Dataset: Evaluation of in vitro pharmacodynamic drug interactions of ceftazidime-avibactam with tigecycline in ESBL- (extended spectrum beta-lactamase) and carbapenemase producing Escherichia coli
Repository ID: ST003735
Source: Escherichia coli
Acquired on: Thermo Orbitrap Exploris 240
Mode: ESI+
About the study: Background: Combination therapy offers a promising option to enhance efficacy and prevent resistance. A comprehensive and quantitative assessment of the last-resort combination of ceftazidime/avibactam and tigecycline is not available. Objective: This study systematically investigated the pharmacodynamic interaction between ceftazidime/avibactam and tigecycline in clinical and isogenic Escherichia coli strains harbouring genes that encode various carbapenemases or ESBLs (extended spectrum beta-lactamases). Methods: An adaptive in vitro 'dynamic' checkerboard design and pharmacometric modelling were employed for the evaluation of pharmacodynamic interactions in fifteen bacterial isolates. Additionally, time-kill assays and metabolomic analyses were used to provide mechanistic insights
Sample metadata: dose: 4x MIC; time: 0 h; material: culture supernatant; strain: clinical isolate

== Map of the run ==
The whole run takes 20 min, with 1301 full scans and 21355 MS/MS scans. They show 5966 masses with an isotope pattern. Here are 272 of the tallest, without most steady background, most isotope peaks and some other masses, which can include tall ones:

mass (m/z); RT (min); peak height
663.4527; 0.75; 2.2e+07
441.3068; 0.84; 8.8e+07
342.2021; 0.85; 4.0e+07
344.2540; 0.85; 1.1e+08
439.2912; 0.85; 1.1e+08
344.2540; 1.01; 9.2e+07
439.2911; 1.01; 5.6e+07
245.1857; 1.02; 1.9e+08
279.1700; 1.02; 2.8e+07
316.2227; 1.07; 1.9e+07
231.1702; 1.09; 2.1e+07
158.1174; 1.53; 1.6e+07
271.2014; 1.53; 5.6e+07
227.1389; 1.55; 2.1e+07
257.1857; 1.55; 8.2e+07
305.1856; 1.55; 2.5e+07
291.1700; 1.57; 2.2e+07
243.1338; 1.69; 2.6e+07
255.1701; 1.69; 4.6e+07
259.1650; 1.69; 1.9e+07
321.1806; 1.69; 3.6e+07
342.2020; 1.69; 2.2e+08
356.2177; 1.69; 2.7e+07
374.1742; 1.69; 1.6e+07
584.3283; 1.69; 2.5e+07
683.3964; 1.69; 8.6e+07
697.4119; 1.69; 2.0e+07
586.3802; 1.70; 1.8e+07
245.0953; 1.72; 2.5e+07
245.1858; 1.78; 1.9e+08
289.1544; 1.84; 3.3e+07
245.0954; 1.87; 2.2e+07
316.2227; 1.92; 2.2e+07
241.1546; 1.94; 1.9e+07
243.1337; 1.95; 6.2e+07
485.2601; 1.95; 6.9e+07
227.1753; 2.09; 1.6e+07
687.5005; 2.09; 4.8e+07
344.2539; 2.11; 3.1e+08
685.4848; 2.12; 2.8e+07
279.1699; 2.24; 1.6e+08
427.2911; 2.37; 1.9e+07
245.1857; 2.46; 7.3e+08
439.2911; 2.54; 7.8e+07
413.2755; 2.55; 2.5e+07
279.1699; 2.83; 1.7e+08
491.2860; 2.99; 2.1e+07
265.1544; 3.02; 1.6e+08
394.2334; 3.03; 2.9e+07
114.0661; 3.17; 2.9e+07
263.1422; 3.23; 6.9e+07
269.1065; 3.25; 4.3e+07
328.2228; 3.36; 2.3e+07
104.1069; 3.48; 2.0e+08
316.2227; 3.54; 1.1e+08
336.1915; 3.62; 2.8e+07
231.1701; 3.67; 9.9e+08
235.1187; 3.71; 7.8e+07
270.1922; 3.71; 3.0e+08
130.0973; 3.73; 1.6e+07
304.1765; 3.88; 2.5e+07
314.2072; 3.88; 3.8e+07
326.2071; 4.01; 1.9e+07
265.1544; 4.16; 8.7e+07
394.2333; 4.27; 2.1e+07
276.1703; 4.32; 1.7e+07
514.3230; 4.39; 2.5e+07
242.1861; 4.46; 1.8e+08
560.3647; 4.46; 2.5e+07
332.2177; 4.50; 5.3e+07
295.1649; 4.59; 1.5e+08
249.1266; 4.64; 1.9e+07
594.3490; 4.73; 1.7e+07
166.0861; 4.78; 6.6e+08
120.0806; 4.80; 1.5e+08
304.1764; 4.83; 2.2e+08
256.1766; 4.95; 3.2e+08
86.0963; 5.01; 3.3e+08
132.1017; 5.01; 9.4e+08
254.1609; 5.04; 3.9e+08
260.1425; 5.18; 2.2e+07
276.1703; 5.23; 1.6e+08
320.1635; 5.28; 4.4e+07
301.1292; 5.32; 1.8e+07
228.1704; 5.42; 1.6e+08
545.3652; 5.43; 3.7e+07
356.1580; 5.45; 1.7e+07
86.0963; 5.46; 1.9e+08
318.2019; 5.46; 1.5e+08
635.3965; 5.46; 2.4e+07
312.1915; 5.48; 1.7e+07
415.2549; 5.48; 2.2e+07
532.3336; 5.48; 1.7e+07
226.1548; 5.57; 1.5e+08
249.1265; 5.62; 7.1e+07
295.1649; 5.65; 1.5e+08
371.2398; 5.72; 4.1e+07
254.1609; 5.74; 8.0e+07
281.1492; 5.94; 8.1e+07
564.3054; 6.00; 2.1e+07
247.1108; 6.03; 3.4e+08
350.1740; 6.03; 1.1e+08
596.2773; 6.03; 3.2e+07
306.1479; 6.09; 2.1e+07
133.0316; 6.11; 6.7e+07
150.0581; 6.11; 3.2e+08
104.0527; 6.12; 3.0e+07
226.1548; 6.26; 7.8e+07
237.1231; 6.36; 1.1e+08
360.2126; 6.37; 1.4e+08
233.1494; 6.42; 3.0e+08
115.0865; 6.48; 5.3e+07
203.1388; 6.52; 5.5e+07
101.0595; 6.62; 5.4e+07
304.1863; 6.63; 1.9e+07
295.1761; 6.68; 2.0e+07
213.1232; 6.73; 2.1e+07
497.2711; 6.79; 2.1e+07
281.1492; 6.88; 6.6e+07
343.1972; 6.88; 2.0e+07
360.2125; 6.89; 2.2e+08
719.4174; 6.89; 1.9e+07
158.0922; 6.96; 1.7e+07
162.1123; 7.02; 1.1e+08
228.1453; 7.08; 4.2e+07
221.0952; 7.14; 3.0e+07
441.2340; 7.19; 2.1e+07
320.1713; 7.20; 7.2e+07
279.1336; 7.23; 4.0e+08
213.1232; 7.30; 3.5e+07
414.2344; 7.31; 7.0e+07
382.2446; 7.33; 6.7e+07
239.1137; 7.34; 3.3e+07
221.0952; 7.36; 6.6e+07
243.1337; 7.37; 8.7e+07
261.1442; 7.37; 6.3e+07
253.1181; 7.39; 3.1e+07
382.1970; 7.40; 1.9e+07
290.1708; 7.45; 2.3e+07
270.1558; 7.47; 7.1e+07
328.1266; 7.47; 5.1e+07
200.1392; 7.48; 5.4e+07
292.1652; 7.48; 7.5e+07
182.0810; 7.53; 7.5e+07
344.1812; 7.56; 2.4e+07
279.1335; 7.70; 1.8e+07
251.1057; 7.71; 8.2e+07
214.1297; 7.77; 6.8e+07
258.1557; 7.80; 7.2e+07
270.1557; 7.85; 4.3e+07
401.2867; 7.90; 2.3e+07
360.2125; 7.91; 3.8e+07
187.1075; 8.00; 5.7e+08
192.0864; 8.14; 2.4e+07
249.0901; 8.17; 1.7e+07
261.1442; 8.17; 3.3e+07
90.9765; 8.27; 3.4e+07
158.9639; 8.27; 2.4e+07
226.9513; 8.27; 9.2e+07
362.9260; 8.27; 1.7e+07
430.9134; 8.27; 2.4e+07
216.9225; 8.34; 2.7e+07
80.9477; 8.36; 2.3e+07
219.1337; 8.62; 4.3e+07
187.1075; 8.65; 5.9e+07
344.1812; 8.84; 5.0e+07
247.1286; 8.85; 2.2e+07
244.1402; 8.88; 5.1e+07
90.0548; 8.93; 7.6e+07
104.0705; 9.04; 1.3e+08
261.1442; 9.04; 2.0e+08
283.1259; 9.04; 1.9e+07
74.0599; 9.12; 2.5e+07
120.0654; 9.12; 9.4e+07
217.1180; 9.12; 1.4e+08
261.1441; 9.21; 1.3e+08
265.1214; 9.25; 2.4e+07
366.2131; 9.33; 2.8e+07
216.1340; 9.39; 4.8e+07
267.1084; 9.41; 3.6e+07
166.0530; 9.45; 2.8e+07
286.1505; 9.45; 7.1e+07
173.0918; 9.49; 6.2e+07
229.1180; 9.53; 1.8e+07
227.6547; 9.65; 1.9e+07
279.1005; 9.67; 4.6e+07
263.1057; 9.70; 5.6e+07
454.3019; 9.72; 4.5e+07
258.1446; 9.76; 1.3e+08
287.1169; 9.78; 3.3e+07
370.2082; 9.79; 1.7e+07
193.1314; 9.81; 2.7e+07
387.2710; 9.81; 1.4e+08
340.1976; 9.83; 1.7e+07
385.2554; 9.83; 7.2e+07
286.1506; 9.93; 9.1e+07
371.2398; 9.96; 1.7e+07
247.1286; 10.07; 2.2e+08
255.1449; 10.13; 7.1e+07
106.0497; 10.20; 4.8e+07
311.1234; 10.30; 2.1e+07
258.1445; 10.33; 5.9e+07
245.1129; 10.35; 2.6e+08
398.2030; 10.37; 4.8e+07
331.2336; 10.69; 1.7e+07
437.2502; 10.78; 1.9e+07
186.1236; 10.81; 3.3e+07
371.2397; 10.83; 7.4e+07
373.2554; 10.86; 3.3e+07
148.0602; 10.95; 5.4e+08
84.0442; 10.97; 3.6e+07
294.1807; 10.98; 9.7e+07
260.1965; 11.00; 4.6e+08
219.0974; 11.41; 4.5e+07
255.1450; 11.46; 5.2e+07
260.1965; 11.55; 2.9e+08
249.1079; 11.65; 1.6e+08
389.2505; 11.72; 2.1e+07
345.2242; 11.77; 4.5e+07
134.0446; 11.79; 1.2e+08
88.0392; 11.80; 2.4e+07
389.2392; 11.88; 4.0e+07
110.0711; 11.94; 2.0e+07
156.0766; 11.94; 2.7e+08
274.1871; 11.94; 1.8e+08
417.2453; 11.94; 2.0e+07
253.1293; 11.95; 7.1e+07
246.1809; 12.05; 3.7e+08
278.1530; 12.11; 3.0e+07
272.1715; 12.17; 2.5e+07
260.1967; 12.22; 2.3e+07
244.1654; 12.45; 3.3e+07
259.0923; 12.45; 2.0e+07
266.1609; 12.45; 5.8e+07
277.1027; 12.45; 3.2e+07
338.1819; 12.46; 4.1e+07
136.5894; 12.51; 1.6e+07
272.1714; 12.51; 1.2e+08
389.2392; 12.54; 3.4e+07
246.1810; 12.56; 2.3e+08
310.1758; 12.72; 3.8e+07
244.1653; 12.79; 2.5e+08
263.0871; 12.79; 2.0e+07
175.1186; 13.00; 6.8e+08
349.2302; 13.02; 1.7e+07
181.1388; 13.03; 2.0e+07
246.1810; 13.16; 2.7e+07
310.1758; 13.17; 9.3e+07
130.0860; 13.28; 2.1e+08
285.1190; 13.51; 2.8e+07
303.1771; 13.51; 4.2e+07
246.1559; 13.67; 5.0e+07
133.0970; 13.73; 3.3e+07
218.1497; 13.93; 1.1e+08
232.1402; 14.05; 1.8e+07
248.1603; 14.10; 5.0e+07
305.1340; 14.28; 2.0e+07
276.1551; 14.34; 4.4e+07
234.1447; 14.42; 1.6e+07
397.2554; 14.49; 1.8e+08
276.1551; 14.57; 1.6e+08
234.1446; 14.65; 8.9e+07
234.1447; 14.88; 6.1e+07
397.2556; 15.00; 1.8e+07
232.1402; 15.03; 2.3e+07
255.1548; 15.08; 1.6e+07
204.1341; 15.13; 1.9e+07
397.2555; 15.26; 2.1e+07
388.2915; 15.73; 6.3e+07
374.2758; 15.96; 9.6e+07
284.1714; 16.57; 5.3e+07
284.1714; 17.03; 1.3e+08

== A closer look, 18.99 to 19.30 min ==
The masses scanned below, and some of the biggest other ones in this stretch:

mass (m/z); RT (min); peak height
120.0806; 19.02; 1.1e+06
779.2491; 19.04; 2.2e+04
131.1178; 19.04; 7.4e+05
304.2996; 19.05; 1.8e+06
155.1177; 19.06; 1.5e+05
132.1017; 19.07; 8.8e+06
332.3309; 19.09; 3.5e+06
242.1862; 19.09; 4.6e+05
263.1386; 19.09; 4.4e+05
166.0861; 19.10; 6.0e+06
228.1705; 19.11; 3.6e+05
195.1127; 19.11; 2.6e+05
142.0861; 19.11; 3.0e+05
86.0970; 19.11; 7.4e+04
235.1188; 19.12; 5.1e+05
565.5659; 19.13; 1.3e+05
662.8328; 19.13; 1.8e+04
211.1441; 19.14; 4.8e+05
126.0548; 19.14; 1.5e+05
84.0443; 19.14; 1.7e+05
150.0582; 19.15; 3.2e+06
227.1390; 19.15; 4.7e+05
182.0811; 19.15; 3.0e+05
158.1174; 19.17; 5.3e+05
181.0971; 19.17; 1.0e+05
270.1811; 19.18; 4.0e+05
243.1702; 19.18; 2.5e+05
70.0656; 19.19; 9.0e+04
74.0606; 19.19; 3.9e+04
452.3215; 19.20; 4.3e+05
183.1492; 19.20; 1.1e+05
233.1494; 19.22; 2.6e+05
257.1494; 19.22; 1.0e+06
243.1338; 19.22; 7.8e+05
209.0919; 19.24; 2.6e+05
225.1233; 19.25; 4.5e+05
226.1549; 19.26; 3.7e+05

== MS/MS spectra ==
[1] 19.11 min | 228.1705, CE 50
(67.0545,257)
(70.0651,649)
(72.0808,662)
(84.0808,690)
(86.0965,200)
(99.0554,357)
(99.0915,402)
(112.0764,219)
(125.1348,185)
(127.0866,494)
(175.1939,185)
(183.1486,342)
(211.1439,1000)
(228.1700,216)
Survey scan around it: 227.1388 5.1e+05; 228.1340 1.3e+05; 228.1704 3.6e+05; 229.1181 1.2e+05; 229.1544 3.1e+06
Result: Composition C11H22N3O2+; not identified further. Likely class: Carboxylic acids and derivatives.
Candidates for C11H21N3O2 [M+H]+, with the chance of each: 3-(4-aminobutyl)-6-propan-2-ylpiperazine-2,5-dione, CC(C)C1NC(=O)C(CCCCN)NC1=O (in silico) (0.10) | other (0.90)
Assigned peaks: m/z 228.1700 C11H22N3O2+ precursor | m/z 211.1439 C11H19N2O2+ (NH3 lost) | m/z 183.1486 C10H19N2O+ (CH3NO lost) | m/z 127.0866 C6H11N2O+ | m/z 112.0764 C6H10NO+ | m/z 99.0915 C5H11N2+ | m/z 99.0554 C4H7N2O+ | m/z 86.0965 C5H12N+ | m/z 84.0808 C5H10N+ | m/z 72.0808 C4H10N+ | m/z 70.0651 C4H8N+ | m/z 67.0545 C5H7+

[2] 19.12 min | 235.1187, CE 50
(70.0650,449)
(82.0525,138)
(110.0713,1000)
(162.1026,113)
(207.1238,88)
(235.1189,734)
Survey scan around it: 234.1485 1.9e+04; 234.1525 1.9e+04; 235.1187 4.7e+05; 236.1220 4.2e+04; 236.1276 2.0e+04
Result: Putatively Cyclo(his-pro) (C11H14N4O2, [M+H]+): O=C1NC(Cc2cnc[nH]2)C(=O)N2CCCC12. Compound class: Organic acids and derivatives > Carboxylic acids and derivatives.
Assigned peaks: m/z 235.1189 C11H15N4O2+ precursor | m/z 207.1238 C10H15N4O+ (CO lost) | m/z 162.1026 C9H12N3+ (C2H3NO2 lost) | m/z 110.0713 C5H8N3+ | m/z 70.0650 C4H8N+

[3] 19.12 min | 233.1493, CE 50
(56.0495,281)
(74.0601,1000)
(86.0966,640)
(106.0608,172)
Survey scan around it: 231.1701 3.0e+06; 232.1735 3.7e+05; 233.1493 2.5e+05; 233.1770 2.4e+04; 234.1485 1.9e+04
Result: Ion C10H21N2O4+, likely [M+H]+ of C10H20N2O4; structure open. Likely class: Carboxylic acids and derivatives.
Candidates for C10H20N2O4 [M+H]+, with the chance of each: Threonylleucine, CC(C)CC(NC(=O)C(N)C(C)O)C(=O)O (0.11) | Thr-Ile, CCC(C)C(NC(=O)C(N)C(C)O)C(=O)O (0.05) | other (0.84)
Assigned peaks: m/z 86.0966 C5H12N+ | m/z 74.0601 C3H8NO+ | m/z 56.0495 C3H6N+

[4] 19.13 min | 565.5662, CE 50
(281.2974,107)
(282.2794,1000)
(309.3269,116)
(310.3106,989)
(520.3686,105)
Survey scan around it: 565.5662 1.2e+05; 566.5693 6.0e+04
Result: Ion C36H73N2O2+, likely [M+H]+ of C36H72N2O2; structure open.
Candidates for C36H72N2O2 [M+H]+, with the chance of each: N-[2-(hexadecanoylamino)ethyl]octadecanamide, CCCCCCCCCCCCCCCCCC(=O)NCCNC(=O)CCCCCCCCCCCCCCC (0.54) | other (0.46)
Assigned peaks: m/z 310.3106 C20H40NO+ | m/z 309.3269 C20H41N2+ | m/z 282.2794 C18H36NO+

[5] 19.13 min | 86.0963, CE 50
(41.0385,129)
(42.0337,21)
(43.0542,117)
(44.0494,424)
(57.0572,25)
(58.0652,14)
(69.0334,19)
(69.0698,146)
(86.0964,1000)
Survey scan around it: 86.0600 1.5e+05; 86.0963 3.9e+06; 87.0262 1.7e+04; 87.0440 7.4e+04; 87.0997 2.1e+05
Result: Composition C5H12N+; not identified further.
Assigned peaks: m/z 86.0964 C5H12N+ precursor | m/z 69.0698 C5H9+ (NH3 lost) | m/z 44.0494 C2H6N+ (C3H6 lost) | m/z 43.0542 C3H7+ (C2H5N lost) | m/z 42.0337 C2H4N+ (C3H8 lost) | m/z 41.0385 C3H5+ (C2H7N lost)

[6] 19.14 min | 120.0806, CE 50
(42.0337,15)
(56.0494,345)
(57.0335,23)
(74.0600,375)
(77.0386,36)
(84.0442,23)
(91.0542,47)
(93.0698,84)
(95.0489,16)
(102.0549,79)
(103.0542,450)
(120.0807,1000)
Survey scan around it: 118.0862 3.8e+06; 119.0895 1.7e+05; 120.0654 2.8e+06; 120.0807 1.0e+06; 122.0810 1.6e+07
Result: Composition C8H10N+; not identified further. May be an in-source fragment.
Assigned peaks: m/z 120.0807 C8H10N+ precursor | m/z 103.0542 C8H7+ (NH3 lost) | m/z 93.0698 C7H9+ (HCN lost) | m/z 91.0542 C7H7+ (CH3N lost) | m/z 77.0386 C6H5+ (C2H5N lost) | m/z 56.0494 C3H6N+ (C5H4 lost)

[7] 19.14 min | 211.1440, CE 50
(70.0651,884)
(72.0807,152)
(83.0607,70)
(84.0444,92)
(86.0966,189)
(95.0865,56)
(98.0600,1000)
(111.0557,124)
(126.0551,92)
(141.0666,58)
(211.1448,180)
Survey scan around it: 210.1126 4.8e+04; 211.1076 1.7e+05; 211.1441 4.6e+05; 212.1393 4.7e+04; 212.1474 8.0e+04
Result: Composition C11H19N2O2+; not identified further. Likely class: Carboxylic acids and derivatives.
Assigned peaks: m/z 211.1448 C11H19N2O2+ precursor | m/z 141.0666 C6H9N2O2+ (C5H10 lost) | m/z 126.0551 C6H8NO2+ (C5H11N lost) | m/z 111.0557 C5H7N2O+ | m/z 98.0600 C5H8NO+ | m/z 86.0966 C5H12N+ | m/z 84.0444 C4H6NO+ | m/z 83.0607 C4H7N2+ | m/z 72.0807 C4H10N+ | m/z 70.0651 C4H8N+

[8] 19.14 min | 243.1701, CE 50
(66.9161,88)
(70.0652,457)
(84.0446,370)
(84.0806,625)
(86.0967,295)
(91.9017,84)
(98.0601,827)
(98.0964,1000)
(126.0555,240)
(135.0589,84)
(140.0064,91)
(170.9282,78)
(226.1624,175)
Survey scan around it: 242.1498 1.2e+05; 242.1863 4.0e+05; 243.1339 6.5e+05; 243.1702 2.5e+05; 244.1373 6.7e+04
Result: Composition C12H23N2O3+; not identified further.
Assigned peaks: m/z 126.0555 C6H8NO2+ | m/z 98.0964 C6H12N+ | m/z 98.0601 C5H8NO+ | m/z 86.0967 C5H12N+ | m/z 84.0806 C5H10N+ | m/z 84.0446 C4H6NO+ | m/z 70.0652 C4H8N+

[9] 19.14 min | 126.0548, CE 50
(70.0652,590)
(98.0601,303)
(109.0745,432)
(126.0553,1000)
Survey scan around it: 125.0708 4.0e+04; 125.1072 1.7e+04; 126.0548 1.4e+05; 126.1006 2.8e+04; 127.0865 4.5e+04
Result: Composition C6H8NO2+; not identified further.
Assigned peaks: m/z 126.0553 C6H8NO2+ precursor | m/z 98.0601 C5H8NO+ (CO lost) | m/z 70.0652 C4H8N+ (C2O2 lost)

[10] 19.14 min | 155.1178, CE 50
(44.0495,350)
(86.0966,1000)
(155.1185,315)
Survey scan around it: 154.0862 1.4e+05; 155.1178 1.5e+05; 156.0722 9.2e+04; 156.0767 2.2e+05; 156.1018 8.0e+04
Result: Ion C8H15N2O+, likely [M+H]+ of C8H14N2O; structure open.
Assigned peaks: m/z 155.1185 C8H15N2O+ precursor | m/z 86.0966 C5H12N+ (C3H3NO lost) | m/z 44.0495 C2H6N+

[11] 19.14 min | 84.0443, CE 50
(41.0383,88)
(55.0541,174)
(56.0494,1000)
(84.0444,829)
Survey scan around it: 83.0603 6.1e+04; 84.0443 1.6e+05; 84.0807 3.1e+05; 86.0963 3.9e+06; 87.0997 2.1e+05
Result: Composition C4H6NO+; not identified further. May be an in-source fragment.
Assigned peaks: m/z 84.0444 C4H6NO+ precursor | m/z 56.0494 C3H6N+ (CO lost) | m/z 41.0383 C3H5+ (HNCO lost)

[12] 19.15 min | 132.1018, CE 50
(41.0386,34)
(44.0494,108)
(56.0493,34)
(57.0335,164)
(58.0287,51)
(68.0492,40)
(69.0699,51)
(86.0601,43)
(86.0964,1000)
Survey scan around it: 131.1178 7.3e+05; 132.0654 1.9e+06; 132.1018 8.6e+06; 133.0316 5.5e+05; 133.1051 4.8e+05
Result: Formula C6H13NO2, ion [M+H]+. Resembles Leucine (CC(C)CC(N)C(=O)O) but not peak for peak; possibly an isomer. Could also be Norleucine (CCCCC(N)C(=O)O). Class: Carboxylic acids and derivatives.
Assigned peaks: m/z 86.0964 C5H12N+ (CH2O2 lost) | m/z 69.0699 C5H9+ (CH5NO2 lost) | m/z 44.0494 C2H6N+ (C4H8O2 lost) | m/z 41.0386 C3H5+ (C3H9NO2 lost)

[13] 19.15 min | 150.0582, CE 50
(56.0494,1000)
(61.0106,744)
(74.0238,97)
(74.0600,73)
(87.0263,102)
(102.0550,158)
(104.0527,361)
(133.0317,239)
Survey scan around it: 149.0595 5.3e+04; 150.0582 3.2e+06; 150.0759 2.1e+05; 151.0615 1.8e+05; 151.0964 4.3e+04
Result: Putatively Methionine (C5H11NO2S, [M+H]+): CSCCC(N)C(=O)O. Belongs to Organic acids and derivatives > Carboxylic acids and derivatives.
Assigned peaks: m/z 133.0317 C5H9O2S+ (NH3 lost) | m/z 104.0527 C4H10NS+ (CH2O2 lost) | m/z 102.0550 C4H8NO2+ (CH4S lost) | m/z 87.0263 C4H7S+ (CH5NO2 lost) | m/z 74.0600 C3H8NO+ (C2H4OS lost) | m/z 74.0238 C2H4NO2+ (C3H8S lost) | m/z 61.0106 C2H5S+ (C3H7NO2 lost) | m/z 56.0494 C3H6N+ (C2H6O2S lost)

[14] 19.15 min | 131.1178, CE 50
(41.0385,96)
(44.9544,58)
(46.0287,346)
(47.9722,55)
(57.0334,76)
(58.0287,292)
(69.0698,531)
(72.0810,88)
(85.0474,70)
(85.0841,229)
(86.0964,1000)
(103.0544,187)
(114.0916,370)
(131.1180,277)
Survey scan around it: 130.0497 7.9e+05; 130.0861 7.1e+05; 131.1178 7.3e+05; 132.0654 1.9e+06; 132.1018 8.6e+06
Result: Ion C6H15N2O+, likely [M+H]+ of C6H14N2O; structure open. Likely class: Carboxylic acids and derivatives.
Candidates for C6H14N2O [M+H]+, with the chance of each: N-(5-aminopentyl)formamide, NCCCCCNC=O (0.45) | other (0.55)
Assigned peaks: m/z 131.1180 C6H15N2O+ precursor | m/z 114.0916 C6H12NO+ (NH3 lost) | m/z 86.0964 C5H12N+ (CH3NO lost) | m/z 72.0810 C4H10N+ (C2H5NO lost) | m/z 69.0698 C5H9+ (CH6N2O lost) | m/z 58.0287 C2H4NO+ (C4H11N lost) | m/z 57.0334 C3H5O+ (C3H10N2 lost) | m/z 46.0287 CH4NO+ (C5H11N lost) | m/z 41.0385 C3H5+ (C3H10N2O lost)

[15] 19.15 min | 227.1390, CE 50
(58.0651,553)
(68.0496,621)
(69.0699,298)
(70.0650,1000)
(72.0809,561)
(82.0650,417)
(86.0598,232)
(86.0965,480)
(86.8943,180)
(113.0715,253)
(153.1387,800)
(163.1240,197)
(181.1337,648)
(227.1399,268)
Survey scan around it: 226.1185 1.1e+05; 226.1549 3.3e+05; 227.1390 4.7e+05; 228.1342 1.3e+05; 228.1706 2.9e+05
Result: Ion C11H19N2O3+, likely [M+H]+ of C11H18N2O3; structure open. Likely class: Carboxylic acids and derivatives.
Candidates for C11H18N2O3 [M+H]+, with the chance of each: cyclo(L-Leu-L-4-Hyp), CC(C)CC1NC(=O)C2CC(O)CN2C1=O (0.12) | CC(C)CC1NC(=O)C2C(O)CCN2C1=O (0.10) | CCC(C)C1NC(=O)C2C(O)CCN2C1=O (0.07) | CCC(C)C1NC(=O)C2CCC(O)N2C1=O (0.04) | Staphyloamide A, CCC(C)C1NC(=O)C2(O)CCCN2C1=O (0.04) | other (0.63)
Assigned peaks: m/z 227.1399 C11H19N2O3+ precursor | m/z 181.1337 C10H17N2O+ (CH2O2 lost) | m/z 153.1387 C9H17N2+ (C2H2O3 lost) | m/z 113.0715 C5H9N2O+ | m/z 86.0965 C5H12N+ | m/z 86.0598 C4H8NO+ | m/z 82.0650 C5H8N+ | m/z 72.0809 C4H10N+ | m/z 70.0650 C4H8N+ | m/z 69.0699 C5H9+ | m/z 68.0496 C4H6N+ | m/z 58.0651 C3H8N+

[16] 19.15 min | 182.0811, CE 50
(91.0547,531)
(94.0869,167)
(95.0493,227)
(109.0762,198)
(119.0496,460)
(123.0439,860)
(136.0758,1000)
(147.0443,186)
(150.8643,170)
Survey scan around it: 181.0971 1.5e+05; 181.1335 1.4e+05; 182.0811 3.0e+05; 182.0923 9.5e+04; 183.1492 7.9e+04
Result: Level 2: Tyrosine | C9H11NO3 | [M+H]+ | NC(Cc1ccc(O)cc1)C(=O)O. Belongs to Carboxylic acids and derivatives.
Assigned peaks: m/z 147.0443 C9H7O2+ (H2O + NH3 lost) | m/z 136.0758 C8H10NO+ tyrosine immonium | m/z 123.0439 C7H7O2+ (C2H5NO lost) | m/z 119.0496 C8H7O+ (CH5NO2 lost) | m/z 95.0493 C6H7O+ (piece *c1ccc(O)cc1) | m/z 91.0547 C7H7+ benzyl/tropylium

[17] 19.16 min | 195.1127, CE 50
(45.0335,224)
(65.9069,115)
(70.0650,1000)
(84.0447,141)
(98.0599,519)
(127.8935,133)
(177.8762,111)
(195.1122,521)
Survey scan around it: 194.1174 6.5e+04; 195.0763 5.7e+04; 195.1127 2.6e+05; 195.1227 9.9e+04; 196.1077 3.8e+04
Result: Composition C10H15N2O2+; not identified further.
Assigned peaks: m/z 195.1122 C10H15N2O2+ precursor | m/z 98.0599 C5H8NO+ (C5H7NO lost) | m/z 84.0447 C4H6NO+ | m/z 70.0650 C4H8N+ | m/z 45.0335 C2H5O+

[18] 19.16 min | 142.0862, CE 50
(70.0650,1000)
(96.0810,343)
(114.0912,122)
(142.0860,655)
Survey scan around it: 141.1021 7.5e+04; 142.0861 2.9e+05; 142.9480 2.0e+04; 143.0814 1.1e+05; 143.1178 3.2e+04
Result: Composition C7H12NO2+; not identified further.
Candidates for C7H11NO2 [M+H]+, with the chance of each: CC1OC(=O)C2CCCN12 (0.18) | other (0.82)
Assigned peaks: m/z 142.0860 C7H12NO2+ precursor | m/z 114.0912 C6H12NO+ (CO lost) | m/z 96.0810 C6H10N+ (CH2O2 lost) | m/z 70.0650 C4H8N+ (C3H4O2 lost)

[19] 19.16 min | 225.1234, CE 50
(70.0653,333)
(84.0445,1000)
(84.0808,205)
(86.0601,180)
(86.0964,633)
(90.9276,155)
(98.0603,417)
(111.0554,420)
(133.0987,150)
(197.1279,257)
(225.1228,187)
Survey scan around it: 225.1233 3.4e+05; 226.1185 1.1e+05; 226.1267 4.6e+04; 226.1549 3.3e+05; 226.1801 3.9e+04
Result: Composition C11H17N2O3+; not identified further.
Assigned peaks: m/z 225.1228 C11H17N2O3+ precursor | m/z 197.1279 C10H17N2O2+ (CO lost) | m/z 111.0554 C5H7N2O+ | m/z 98.0603 C5H8NO+ | m/z 86.0964 C5H12N+ | m/z 86.0601 C4H8NO+ | m/z 84.0808 C5H10N+ | m/z 84.0445 C4H6NO+ | m/z 70.0653 C4H8N+

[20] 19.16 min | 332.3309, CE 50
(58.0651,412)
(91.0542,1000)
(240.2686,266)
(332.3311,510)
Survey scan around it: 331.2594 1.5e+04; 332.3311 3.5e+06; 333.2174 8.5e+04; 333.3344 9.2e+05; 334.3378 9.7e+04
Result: Composition C23H42N+; not identified further. Likely class: Benzene and substituted derivatives.
Assigned peaks: m/z 332.3311 C23H42N+ precursor | m/z 240.2686 C16H34N+ (C7H8 lost) | m/z 91.0542 C7H7+ | m/z 58.0651 C3H8N+

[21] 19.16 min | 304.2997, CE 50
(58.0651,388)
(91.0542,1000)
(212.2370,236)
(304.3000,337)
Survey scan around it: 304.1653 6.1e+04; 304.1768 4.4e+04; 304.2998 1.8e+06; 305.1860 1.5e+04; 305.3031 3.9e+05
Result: Composition C21H38N+; not identified further. Likely class: Benzene and substituted derivatives.
Assigned peaks: m/z 304.3000 C21H38N+ precursor | m/z 212.2370 C14H30N+ (C7H8 lost) | m/z 91.0542 C7H7+ | m/z 58.0651 C3H8N+

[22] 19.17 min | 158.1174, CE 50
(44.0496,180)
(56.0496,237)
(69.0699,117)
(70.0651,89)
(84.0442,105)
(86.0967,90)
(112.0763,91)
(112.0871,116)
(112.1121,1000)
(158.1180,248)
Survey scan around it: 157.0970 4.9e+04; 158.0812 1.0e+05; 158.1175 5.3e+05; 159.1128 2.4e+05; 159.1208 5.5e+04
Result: Ion C8H16NO2+, likely [M+H]+ of C8H15NO2; structure open. Likely class: Carboxylic acids and derivatives.
Candidates for C8H15NO2 [M+H]+, with the chance of each: 2-(ethenylamino)-4-methylpentanoic acid, C=CNC(CC(C)C)C(=O)O (0.19) | 2-methyl-4-(2-methylpropyl)-1,3-oxazolidin-5-one, CC(C)CC1NC(C)OC1=O (0.09) | 2-(pentylideneamino)propanoic acid, CCCCC=NC(C)C(=O)O (0.06) | C=CNC(C(=O)O)C(C)CC (in silico) (0.05) | other (0.61)
Assigned peaks: m/z 158.1180 C8H16NO2+ precursor | m/z 112.1121 C7H14N+ (CH2O2 lost) | m/z 112.0763 C6H10NO+ (C2H6O lost) | m/z 86.0967 C5H12N+ (C3H4O2 lost) | m/z 84.0442 C4H6NO+ (C4H10O lost) | m/z 70.0651 C4H8N+ (C4H8O2 lost) | m/z 69.0699 C5H9+ (C3H7NO2 lost) | m/z 56.0496 C3H6N+ | m/z 44.0496 C2H6N+

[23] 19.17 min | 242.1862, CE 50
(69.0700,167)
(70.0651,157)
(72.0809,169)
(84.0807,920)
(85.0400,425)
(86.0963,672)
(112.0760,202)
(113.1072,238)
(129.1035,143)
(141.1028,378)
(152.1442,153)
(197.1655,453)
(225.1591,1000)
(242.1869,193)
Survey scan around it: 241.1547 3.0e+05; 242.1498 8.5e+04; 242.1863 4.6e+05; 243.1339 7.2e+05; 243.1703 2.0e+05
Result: Composition C12H24N3O2+; not identified further.
Assigned peaks: m/z 242.1869 C12H24N3O2+ precursor | m/z 225.1591 C12H21N2O2+ (NH3 lost) | m/z 197.1655 C11H21N2O+ (CH3NO lost) | m/z 152.1442 C10H18N+ (C2H6N2O2 lost) | m/z 141.1028 C7H13N2O+ | m/z 113.1072 C6H13N2+ | m/z 112.0760 C6H10NO+ | m/z 86.0963 C5H12N+ | m/z 85.0400 C3H5N2O+ | m/z 84.0807 C5H10N+ | m/z 72.0809 C4H10N+ | m/z 70.0651 C4H8N+ | m/z 69.0700 C5H9+

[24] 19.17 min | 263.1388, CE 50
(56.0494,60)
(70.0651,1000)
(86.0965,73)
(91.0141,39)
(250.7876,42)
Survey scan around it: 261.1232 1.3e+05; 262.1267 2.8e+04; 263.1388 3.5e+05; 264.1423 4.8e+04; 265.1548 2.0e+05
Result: Ion formula probably C14H19N2O3+.
Assigned peaks: m/z 86.0965 C5H12N+ | m/z 70.0651 C4H8N+ | m/z 56.0494 C3H6N+

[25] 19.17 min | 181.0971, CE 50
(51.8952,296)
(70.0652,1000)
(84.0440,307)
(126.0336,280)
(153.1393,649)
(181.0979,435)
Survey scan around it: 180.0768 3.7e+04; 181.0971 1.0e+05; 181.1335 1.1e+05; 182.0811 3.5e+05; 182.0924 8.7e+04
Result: Composition C9H13N2O2+; not identified further.
Assigned peaks: m/z 181.0979 C9H13N2O2+ precursor | m/z 84.0440 C4H6NO+ (C5H7NO lost) | m/z 70.0652 C4H8N+

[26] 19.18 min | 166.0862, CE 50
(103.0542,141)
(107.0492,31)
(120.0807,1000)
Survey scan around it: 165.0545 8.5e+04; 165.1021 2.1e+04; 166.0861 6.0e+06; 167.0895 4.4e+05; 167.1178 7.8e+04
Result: Putatively Phenylalanine (C9H11NO2, [M+H]+): NC(Cc1ccccc1)C(=O)O. Class: Organic acids and derivatives / Carboxylic acids and derivatives.
Assigned peaks: m/z 120.0807 C8H10N+ (CH2O2 lost) | m/z 107.0492 C7H7O+ (C2H5NO lost) | m/z 103.0542 C8H7+ (CH5NO2 lost)

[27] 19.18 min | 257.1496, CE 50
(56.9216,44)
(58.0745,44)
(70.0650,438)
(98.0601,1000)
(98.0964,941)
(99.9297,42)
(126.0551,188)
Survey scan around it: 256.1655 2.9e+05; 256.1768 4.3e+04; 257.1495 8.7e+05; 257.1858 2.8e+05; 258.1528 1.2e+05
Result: Composition C12H21N2O4+; not identified further. Likely class: Carboxylic acids and derivatives.
Candidates for C12H20N2O4 [M+H]+, with the chance of each: CCC(C)C(NC(=O)C1CCCN1C=O)C(=O)O (in silico) (0.06) | CC(C)CC(NC(=O)C1CCCN1C=O)C(=O)O (in silico) (0.04) | other (0.90)
Assigned peaks: m/z 126.0551 C6H8NO2+ | m/z 98.0964 C6H12N+ | m/z 98.0601 C5H8NO+ | m/z 70.0650 C4H8N+

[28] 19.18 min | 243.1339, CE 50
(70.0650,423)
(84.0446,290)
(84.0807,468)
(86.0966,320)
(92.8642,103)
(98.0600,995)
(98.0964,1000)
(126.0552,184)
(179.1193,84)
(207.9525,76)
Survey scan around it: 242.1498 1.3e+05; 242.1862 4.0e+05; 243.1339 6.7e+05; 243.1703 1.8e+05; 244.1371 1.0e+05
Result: Composition C11H19N2O4+; not identified further.
Assigned peaks: m/z 126.0552 C6H8NO2+ | m/z 98.0964 C6H12N+ | m/z 98.0600 C5H8NO+ | m/z 86.0966 C5H12N+ | m/z 84.0807 C5H10N+ | m/z 84.0446 C4H6NO+ | m/z 70.0650 C4H8N+

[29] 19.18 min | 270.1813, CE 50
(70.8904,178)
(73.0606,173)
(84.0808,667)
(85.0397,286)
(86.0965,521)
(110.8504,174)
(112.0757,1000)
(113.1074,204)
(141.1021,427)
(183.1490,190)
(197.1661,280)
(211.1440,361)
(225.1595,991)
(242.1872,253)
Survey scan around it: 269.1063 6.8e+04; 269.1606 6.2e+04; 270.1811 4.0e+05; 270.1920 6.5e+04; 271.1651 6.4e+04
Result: Composition C13H24N3O3+; not identified further. Likely class: Carboxylic acids and derivatives.
Assigned peaks: m/z 225.1595 C12H21N2O2+ (CH3NO lost) | m/z 211.1440 C11H19N2O2+ (C2H5NO lost) | m/z 183.1490 C10H19N2O+ (C3H5NO2 lost) | m/z 141.1021 C7H13N2O+ | m/z 113.1074 C6H13N2+ | m/z 112.0757 C6H10NO+ | m/z 86.0965 C5H12N+ | m/z 85.0397 C3H5N2O+ | m/z 84.0808 C5H10N+

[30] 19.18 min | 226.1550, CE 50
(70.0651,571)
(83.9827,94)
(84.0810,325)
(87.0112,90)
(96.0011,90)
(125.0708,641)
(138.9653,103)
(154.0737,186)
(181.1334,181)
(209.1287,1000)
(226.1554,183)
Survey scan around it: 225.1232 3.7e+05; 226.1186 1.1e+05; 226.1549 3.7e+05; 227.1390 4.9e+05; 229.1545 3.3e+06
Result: Composition C11H20N3O2+; not identified further. Likely class: Carboxylic acids and derivatives.
Assigned peaks: m/z 226.1554 C11H20N3O2+ precursor | m/z 209.1287 C11H17N2O2+ (NH3 lost) | m/z 181.1334 C10H17N2O+ (CH3NO lost) | m/z 154.0737 C7H10N2O2+• | m/z 125.0708 C6H9N2O+ | m/z 84.0810 C5H10N+ | m/z 70.0651 C4H8N+

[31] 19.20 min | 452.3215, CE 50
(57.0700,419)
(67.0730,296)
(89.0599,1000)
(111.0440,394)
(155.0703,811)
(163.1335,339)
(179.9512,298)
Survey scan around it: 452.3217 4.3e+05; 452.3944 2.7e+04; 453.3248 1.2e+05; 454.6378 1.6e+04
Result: [M+NH4]+ of C22H42O8: Bis[2-(2-butoxyethoxy)ethyl] hexandioate, CCCCOCCOCCOC(=O)CCCCC(=O)OCCOCCOCCCC, or an isomer much like it.
Candidates for C22H42O8 [M+NH4]+, with the chance of each: Bis[2-(2-butoxyethoxy)ethyl] hexandioate, CCCCOCCOCCOC(=O)CCCCC(=O)OCCOCCOCCCC (0.45) | other (0.55)
Assigned peaks: m/z 163.1335 C8H19O3+ | m/z 155.0703 C8H11O3+ | m/z 111.0440 C6H7O2+ | m/z 89.0599 C4H9O2+ | m/z 57.0700 C4H9+

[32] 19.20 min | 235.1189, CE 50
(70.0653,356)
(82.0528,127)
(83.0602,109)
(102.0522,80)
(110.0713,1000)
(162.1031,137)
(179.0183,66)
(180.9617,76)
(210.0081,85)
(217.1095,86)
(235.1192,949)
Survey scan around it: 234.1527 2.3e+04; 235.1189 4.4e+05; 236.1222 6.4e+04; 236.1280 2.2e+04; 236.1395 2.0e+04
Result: Neutral formula C11H14N4O2 ([M+H]+); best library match Cyclo(his-pro), SMILES O=C1NC(Cc2cnc[nH]2)C(=O)N2CCCC12. Regioisomers cannot be ruled out by MS2. Class: Carboxylic acids and derivatives.
Assigned peaks: m/z 235.1192 C11H15N4O2+ precursor | m/z 162.1031 C9H12N3+ (C2H3NO2 lost) | m/z 110.0713 C5H8N3+ | m/z 83.0602 C4H7N2+ | m/z 70.0653 C4H8N+

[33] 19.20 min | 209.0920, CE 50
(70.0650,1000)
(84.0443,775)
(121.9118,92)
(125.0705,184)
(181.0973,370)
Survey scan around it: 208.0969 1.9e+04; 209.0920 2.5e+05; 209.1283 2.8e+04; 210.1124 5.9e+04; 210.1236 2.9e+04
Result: Composition C10H13N2O3+; not identified further. Likely class: Carboxylic acids and derivatives.
Candidates, with the chance of each: 1,7-diazatricyclo[7.3.0.03,7]dodecane-2,6,8-trione, O=C1C2CCC(=O)N2C(=O)C2CCCN12 as [M+H]+ (0.21) | Cyclo(Pro-Glu), O=C(O)CCC1NC(=O)C2CCCN2C1=O as [M+H-H2O]+ (0.10) | PyroGlu-Pro, O=C1CCC(C(=O)N2CCCC2C(=O)O)N1 as [M+H-H2O]+ (0.06) | other (0.63)
Assigned peaks: m/z 181.0973 C9H13N2O2+ (CO lost) | m/z 125.0705 C6H9N2O+ (C4H4O2 lost) | m/z 84.0443 C4H6NO+ | m/z 70.0650 C4H8N+

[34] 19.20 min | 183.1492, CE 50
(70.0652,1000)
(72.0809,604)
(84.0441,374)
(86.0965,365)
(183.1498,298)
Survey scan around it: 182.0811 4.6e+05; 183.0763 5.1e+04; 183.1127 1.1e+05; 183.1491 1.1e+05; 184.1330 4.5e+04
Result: Ion C10H19N2O+, likely [M+H]+ of C10H18N2O; structure open. Likely class: Carboxylic acids and derivatives.
Assigned peaks: m/z 183.1498 C10H19N2O+ precursor | m/z 86.0965 C5H12N+ (C5H7NO lost) | m/z 84.0441 C4H6NO+ (C6H13N lost) | m/z 72.0809 C4H10N+ | m/z 70.0652 C4H8N+

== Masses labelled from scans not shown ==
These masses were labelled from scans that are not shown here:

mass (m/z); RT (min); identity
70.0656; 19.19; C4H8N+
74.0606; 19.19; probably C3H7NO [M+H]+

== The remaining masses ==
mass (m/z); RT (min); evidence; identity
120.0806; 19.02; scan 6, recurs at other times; C8H10N+ (perhaps background, or a peak's tail)
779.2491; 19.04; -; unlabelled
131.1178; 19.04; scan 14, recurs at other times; probably C6H14N2O [M+H]+ (perhaps background, or a peak's tail)
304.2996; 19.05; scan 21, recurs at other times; C21H38N+ (perhaps background, or a peak's tail)
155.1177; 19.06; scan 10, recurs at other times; probably C8H14N2O [M+H]+ (perhaps background, or a peak's tail)
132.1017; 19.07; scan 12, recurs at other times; tentatively Leucine or an isomer, C6H13NO2 [M+H]+ (perhaps background, or a peak's tail)
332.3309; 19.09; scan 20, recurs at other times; C23H42N+ (perhaps background, or a peak's tail)
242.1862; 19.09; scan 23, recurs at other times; C12H24N3O2+ (perhaps background, or a peak's tail)
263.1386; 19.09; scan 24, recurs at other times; tentatively C14H19N2O3+ (perhaps background, or a peak's tail)
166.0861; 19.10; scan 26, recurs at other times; putatively Phenylalanine, C9H11NO2 [M+H]+ (perhaps background, or a peak's tail)
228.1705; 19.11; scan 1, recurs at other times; C11H22N3O2+ (perhaps background, or a peak's tail)
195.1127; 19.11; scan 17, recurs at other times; C10H15N2O2+ (perhaps background, or a peak's tail)
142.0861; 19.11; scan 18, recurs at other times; C7H12NO2+ (perhaps background, or a peak's tail)
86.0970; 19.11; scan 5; C5H12N+
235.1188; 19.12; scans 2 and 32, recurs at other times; putatively Cyclo(his-pro), C11H14N4O2 [M+H]+ (perhaps background, or a peak's tail)
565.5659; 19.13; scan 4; probably C36H72N2O2 [M+H]+
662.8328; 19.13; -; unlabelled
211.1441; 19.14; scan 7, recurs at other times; C11H19N2O2+ (perhaps background, or a peak's tail)
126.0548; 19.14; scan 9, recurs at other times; C6H8NO2+ (perhaps background, or a peak's tail)
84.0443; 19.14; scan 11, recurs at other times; C4H6NO+ (perhaps background, or a peak's tail)
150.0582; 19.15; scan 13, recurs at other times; putatively Methionine, C5H11NO2S [M+H]+ (perhaps background, or a peak's tail)
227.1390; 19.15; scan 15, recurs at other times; probably C11H18N2O3 [M+H]+ (perhaps background, or a peak's tail)
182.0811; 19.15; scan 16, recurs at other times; putatively Tyrosine, C9H11NO3 [M+H]+ (perhaps background, or a peak's tail)
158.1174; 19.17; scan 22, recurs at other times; probably C8H15NO2 [M+H]+ (perhaps background, or a peak's tail)
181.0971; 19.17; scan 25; C9H13N2O2+
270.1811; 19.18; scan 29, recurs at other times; C13H24N3O3+ (perhaps background, or a peak's tail)
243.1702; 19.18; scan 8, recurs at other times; C12H23N2O3+ (perhaps background, or a peak's tail)
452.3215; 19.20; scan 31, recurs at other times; Bis[2-(2-butoxyethoxy)ethyl] hexandioate or an isomer, C22H42O8 [M+NH4]+, usually a lab contaminant (perhaps background, or a peak's tail)
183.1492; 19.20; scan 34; probably C10H18N2O [M+H]+
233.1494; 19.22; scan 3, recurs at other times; probably C10H20N2O4 [M+H]+ (perhaps background, or a peak's tail)
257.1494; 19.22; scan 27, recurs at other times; C12H21N2O4+ (perhaps background, or a peak's tail)
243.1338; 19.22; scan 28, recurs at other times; C11H19N2O4+ (perhaps background, or a peak's tail)
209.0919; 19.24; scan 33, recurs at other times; C10H13N2O3+ (perhaps background, or a peak's tail)
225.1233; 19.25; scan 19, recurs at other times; C11H17N2O3+ (perhaps background, or a peak's tail)
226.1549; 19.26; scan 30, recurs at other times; C11H20N3O2+ (perhaps background, or a peak's tail)